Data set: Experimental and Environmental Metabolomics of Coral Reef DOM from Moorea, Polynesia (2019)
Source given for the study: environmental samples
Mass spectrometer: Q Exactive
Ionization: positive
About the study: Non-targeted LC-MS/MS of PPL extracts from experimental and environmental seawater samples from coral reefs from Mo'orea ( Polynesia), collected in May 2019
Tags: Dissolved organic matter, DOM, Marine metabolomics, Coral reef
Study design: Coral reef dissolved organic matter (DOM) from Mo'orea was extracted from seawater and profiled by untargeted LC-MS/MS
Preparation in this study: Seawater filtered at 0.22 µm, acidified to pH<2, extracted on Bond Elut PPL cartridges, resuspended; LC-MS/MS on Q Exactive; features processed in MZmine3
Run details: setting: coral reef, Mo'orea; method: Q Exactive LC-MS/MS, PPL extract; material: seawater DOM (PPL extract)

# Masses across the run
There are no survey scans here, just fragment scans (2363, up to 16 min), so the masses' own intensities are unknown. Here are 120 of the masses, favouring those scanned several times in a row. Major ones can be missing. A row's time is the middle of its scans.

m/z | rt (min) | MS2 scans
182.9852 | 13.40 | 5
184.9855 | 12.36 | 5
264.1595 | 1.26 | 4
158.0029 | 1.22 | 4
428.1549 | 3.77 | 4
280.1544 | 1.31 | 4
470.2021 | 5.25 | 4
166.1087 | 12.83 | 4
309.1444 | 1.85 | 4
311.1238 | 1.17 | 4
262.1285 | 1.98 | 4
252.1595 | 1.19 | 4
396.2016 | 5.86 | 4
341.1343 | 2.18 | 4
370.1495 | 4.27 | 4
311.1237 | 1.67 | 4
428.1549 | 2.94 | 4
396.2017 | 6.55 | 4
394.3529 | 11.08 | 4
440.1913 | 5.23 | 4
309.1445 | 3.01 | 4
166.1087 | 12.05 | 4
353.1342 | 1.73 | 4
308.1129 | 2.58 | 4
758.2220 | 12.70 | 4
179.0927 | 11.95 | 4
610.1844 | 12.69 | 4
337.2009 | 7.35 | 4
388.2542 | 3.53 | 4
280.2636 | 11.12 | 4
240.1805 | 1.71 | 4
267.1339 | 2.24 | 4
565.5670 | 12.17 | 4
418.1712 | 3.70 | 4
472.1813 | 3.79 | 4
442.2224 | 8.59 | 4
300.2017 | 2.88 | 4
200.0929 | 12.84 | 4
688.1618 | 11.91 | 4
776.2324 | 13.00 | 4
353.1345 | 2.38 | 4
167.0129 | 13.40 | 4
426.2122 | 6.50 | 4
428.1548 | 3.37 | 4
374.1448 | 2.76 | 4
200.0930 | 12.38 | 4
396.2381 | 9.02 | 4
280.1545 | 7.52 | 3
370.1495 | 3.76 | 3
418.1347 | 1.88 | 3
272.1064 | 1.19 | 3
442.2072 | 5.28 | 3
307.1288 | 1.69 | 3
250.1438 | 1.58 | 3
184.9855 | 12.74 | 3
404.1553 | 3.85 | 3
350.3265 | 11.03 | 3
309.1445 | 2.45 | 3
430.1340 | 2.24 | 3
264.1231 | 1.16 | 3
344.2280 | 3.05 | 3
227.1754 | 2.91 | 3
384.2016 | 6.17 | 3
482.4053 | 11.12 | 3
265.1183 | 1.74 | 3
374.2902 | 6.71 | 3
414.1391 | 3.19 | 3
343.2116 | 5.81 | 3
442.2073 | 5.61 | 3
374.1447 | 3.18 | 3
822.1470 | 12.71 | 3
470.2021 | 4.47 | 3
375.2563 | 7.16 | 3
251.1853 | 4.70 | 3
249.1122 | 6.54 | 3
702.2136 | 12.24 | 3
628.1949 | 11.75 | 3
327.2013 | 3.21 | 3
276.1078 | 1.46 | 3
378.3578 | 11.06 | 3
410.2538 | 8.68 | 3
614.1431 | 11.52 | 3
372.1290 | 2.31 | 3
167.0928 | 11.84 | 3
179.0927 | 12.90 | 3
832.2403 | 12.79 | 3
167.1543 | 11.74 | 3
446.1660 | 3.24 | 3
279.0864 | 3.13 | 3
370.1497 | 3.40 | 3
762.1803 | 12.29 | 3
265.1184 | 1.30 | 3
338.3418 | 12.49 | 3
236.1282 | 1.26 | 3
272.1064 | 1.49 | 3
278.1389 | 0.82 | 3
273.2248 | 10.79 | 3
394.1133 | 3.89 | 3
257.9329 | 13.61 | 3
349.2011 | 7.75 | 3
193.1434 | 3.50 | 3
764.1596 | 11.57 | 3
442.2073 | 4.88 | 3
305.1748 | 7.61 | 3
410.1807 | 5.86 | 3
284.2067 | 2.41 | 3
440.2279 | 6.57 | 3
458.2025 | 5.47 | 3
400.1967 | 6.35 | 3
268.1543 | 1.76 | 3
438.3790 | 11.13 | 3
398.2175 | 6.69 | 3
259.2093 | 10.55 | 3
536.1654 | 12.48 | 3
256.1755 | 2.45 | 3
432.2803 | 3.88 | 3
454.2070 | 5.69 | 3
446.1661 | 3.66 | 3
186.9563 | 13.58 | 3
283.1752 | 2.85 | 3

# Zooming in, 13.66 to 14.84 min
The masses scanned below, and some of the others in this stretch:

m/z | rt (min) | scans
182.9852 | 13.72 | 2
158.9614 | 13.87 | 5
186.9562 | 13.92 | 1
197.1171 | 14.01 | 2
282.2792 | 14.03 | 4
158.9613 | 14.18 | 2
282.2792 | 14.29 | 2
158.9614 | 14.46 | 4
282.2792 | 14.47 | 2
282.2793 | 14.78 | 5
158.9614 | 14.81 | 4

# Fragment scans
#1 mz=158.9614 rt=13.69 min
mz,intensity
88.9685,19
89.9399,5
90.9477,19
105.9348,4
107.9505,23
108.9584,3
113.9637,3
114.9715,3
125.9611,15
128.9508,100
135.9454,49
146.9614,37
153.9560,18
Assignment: Reads as salt cluster ion. Estimated probability 0.80.

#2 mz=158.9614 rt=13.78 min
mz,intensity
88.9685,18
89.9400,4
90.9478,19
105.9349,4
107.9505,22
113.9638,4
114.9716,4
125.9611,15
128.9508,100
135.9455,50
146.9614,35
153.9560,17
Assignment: Reads as salt cluster ion. Estimated probability 0.80.

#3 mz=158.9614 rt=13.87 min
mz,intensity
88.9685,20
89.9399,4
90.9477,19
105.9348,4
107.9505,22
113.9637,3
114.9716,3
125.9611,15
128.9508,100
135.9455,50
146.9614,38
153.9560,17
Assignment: Reads as salt cluster ion. Estimated probability 0.80.

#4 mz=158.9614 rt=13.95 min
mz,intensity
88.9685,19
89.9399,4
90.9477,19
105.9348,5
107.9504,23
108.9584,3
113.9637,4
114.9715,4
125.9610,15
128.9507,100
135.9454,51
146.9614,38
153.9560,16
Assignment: Reads as salt cluster ion. Estimated probability 0.80.

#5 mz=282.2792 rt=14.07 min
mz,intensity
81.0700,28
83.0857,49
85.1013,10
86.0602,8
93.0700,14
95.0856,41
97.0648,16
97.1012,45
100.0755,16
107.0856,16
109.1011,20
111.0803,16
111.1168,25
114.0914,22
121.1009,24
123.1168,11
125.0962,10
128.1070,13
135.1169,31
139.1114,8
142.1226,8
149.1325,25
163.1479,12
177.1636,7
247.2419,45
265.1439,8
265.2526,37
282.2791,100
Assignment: A weak lead: FA 18:1 amide, C18H35NO, [M+H]+. Estimated probability 0.64.
Assigned peaks:
81.0700 C6H9+
83.0857 C6H11+
85.1013 C6H13+
86.0602 C4H8NO+
93.0700 C7H9+
95.0856 C7H11+
97.0648 C6H9O+
97.1012 C7H13+
100.0755 C5H10NO+
107.0856 C8H11+
109.1011 C8H13+
111.0803 C7H11O+
111.1168 C8H15+
114.0914 C6H12NO+
121.1009 C9H13+
123.1168 C9H15+
125.0962 C8H13O+
128.1070 C7H14NO+
135.1169 C10H15+
139.1114 C9H15O+
142.1226 C8H16NO+
149.1325 C11H17+
247.2419 C18H31+ (loss of H2O + NH3)
265.2526 C18H33O+ (loss of NH3)
282.2791 C18H36NO+ (precursor)

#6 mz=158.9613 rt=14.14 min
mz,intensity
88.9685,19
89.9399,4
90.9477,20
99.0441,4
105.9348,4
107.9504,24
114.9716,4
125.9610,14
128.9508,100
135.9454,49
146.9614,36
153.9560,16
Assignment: Reads as salt cluster ion. Estimated probability 0.80.

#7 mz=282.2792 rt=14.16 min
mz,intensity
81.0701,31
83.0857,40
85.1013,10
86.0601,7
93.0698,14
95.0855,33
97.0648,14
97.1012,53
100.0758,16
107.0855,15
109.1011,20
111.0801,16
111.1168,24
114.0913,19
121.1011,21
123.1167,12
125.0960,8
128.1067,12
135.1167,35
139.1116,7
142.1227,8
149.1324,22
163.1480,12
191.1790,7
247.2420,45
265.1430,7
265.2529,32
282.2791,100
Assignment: A weak lead: FA 18:1 amide, C18H35NO, [M+H]+. Estimated probability 0.64.
Assigned peaks:
81.0701 C6H9+
83.0857 C6H11+
85.1013 C6H13+
86.0601 C4H8NO+
93.0698 C7H9+
95.0855 C7H11+
97.0648 C6H9O+
97.1012 C7H13+
100.0758 C5H10NO+
107.0855 C8H11+
109.1011 C8H13+
111.0801 C7H11O+
111.1168 C8H15+
114.0913 C6H12NO+
121.1011 C9H13+
123.1167 C9H15+
125.0960 C8H13O+
128.1067 C7H14NO+
135.1167 C10H15+
139.1116 C9H15O+
142.1227 C8H16NO+
149.1324 C11H17+
247.2420 C18H31+ (loss of H2O + NH3)
265.2529 C18H33O+ (loss of NH3)
282.2791 C18H36NO+ (precursor)

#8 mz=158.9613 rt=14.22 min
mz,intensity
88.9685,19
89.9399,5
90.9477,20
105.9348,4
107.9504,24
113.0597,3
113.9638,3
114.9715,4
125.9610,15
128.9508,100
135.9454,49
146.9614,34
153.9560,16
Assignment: Reads as salt cluster ion. Estimated probability 0.80.

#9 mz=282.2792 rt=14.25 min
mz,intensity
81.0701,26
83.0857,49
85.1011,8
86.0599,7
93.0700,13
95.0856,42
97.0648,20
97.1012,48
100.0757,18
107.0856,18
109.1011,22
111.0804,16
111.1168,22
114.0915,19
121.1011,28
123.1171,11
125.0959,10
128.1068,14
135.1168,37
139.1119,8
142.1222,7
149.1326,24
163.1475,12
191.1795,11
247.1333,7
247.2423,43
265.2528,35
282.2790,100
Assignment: A weak lead: FA 18:1 amide, C18H35NO, [M+H]+. Estimated probability 0.64.
Assigned peaks:
81.0701 C6H9+
83.0857 C6H11+
85.1011 C6H13+
86.0599 C4H8NO+
93.0700 C7H9+
95.0856 C7H11+
97.0648 C6H9O+
97.1012 C7H13+
100.0757 C5H10NO+
107.0856 C8H11+
109.1011 C8H13+
111.0804 C7H11O+
111.1168 C8H15+
114.0915 C6H12NO+
121.1011 C9H13+
123.1171 C9H15+
125.0959 C8H13O+
128.1068 C7H14NO+
135.1168 C10H15+
139.1119 C9H15O+
142.1222 C8H16NO+
149.1326 C11H17+
247.2423 C18H31+ (loss of H2O + NH3)
265.2528 C18H33O+ (loss of NH3)
282.2790 C18H36NO+ (precursor)

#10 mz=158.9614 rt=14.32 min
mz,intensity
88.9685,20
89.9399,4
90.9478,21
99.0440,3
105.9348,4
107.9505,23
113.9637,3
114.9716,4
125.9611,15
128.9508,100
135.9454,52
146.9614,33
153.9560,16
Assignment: Reads as salt cluster ion. Estimated probability 0.80.

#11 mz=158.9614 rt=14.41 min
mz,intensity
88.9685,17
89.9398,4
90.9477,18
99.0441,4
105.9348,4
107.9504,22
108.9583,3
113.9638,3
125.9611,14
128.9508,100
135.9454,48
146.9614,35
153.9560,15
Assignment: Reads as salt cluster ion. Estimated probability 0.80.

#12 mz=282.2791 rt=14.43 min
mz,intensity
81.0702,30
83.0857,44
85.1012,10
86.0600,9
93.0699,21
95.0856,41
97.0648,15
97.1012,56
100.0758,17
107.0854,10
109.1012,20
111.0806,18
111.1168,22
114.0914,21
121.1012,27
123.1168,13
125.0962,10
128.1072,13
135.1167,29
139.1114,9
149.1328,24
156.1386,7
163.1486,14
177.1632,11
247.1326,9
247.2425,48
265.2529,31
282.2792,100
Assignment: A weak lead: FA 18:1 amide, C18H35NO, [M+H]+. Estimated probability 0.64.
Assigned peaks:
81.0702 C6H9+
83.0857 C6H11+
85.1012 C6H13+
86.0600 C4H8NO+
93.0699 C7H9+
95.0856 C7H11+
97.0648 C6H9O+
97.1012 C7H13+
100.0758 C5H10NO+
107.0854 C8H11+
109.1012 C8H13+
111.0806 C7H11O+
111.1168 C8H15+
114.0914 C6H12NO+
121.1012 C9H13+
123.1168 C9H15+
125.0962 C8H13O+
128.1072 C7H14NO+
135.1167 C10H15+
139.1114 C9H15O+
149.1328 C11H17+
156.1386 C9H18NO+
247.2425 C18H31+ (loss of H2O + NH3)
265.2529 C18H33O+ (loss of NH3)
282.2792 C18H36NO+ (precursor)

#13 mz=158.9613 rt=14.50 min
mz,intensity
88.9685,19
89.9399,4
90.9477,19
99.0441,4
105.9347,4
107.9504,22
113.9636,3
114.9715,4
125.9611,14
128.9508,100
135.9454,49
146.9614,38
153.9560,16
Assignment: Reads as salt cluster ion. Estimated probability 0.80.

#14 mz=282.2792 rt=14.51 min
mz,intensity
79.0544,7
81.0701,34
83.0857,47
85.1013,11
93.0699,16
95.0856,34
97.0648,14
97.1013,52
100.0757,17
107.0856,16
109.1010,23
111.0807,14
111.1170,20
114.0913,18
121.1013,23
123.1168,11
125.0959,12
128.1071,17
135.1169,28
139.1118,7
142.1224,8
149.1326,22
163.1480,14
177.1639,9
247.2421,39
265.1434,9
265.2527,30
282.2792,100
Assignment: A weak lead: FA 18:1 amide, C18H35NO, [M+H]+. Estimated probability 0.64.
Assigned peaks:
79.0544 C6H7+
81.0701 C6H9+
83.0857 C6H11+
85.1013 C6H13+
93.0699 C7H9+
95.0856 C7H11+
97.0648 C6H9O+
97.1013 C7H13+
100.0757 C5H10NO+
107.0856 C8H11+
109.1010 C8H13+
111.0807 C7H11O+
111.1170 C8H15+
114.0913 C6H12NO+
121.1013 C9H13+
123.1168 C9H15+
125.0959 C8H13O+
128.1071 C7H14NO+
135.1169 C10H15+
139.1118 C9H15O+
142.1224 C8H16NO+
149.1326 C11H17+
247.2421 C18H31+ (loss of H2O + NH3)
265.2527 C18H33O+ (loss of NH3)
282.2792 C18H36NO+ (precursor)

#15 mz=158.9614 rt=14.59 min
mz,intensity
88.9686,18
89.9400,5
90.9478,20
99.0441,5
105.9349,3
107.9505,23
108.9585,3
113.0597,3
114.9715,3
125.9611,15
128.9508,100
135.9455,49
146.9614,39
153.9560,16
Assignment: Reads as salt cluster ion. Estimated probability 0.80.

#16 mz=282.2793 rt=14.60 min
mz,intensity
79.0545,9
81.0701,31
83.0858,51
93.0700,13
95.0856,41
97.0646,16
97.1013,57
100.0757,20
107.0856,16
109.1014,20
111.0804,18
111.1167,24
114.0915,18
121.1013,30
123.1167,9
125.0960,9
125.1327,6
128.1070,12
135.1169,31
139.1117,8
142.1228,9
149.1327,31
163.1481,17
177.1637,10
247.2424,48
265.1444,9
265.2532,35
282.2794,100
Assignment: A weak lead: FA 18:1 amide, C18H35NO, [M+H]+. Estimated probability 0.64.
Assigned peaks:
79.0545 C6H7+
81.0701 C6H9+
83.0858 C6H11+
93.0700 C7H9+
95.0856 C7H11+
97.0646 C6H9O+
97.1013 C7H13+
100.0757 C5H10NO+
107.0856 C8H11+
109.1014 C8H13+
111.0804 C7H11O+
111.1167 C8H15+
114.0915 C6H12NO+
121.1013 C9H13+
123.1167 C9H15+
125.0960 C8H13O+
125.1327 C9H17+
128.1070 C7H14NO+
135.1169 C10H15+
139.1117 C9H15O+
142.1228 C8H16NO+
149.1327 C11H17+
247.2424 C18H31+ (loss of H2O + NH3)
265.2532 C18H33O+ (loss of NH3)
282.2794 C18H36NO+ (precursor)

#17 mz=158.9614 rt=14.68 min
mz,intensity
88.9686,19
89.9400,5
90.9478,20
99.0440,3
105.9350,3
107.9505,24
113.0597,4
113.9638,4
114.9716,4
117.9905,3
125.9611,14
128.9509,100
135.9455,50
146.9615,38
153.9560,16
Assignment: Reads as salt cluster ion. Estimated probability 0.80.

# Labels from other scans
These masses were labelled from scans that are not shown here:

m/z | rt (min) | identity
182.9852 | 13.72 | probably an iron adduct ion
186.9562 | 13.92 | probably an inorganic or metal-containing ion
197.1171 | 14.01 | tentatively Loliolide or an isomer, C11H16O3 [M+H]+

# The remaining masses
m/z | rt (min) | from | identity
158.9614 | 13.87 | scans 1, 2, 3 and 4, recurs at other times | probably a salt cluster ion (perhaps background, or a peak's tail)
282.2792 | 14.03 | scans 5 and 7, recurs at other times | tentatively FA 18:1 amide, C18H35NO [M+H]+, usually a lab contaminant (perhaps background, or a peak's tail)
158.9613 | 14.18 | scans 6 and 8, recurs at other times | probably a salt cluster ion (perhaps background, or a peak's tail)
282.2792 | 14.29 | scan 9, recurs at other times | tentatively FA 18:1 amide, C18H35NO [M+H]+, usually a lab contaminant (perhaps background, or a peak's tail)
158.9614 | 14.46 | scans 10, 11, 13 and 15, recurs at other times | probably a salt cluster ion (perhaps background, or a peak's tail)
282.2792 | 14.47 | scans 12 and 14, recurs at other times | tentatively FA 18:1 amide, C18H35NO [M+H]+, usually a lab contaminant (perhaps background, or a peak's tail)
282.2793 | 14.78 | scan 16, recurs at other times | tentatively FA 18:1 amide, C18H35NO [M+H]+, usually a lab contaminant (perhaps background, or a peak's tail)
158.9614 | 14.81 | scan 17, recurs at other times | probably a salt cluster ion (perhaps background, or a peak's tail)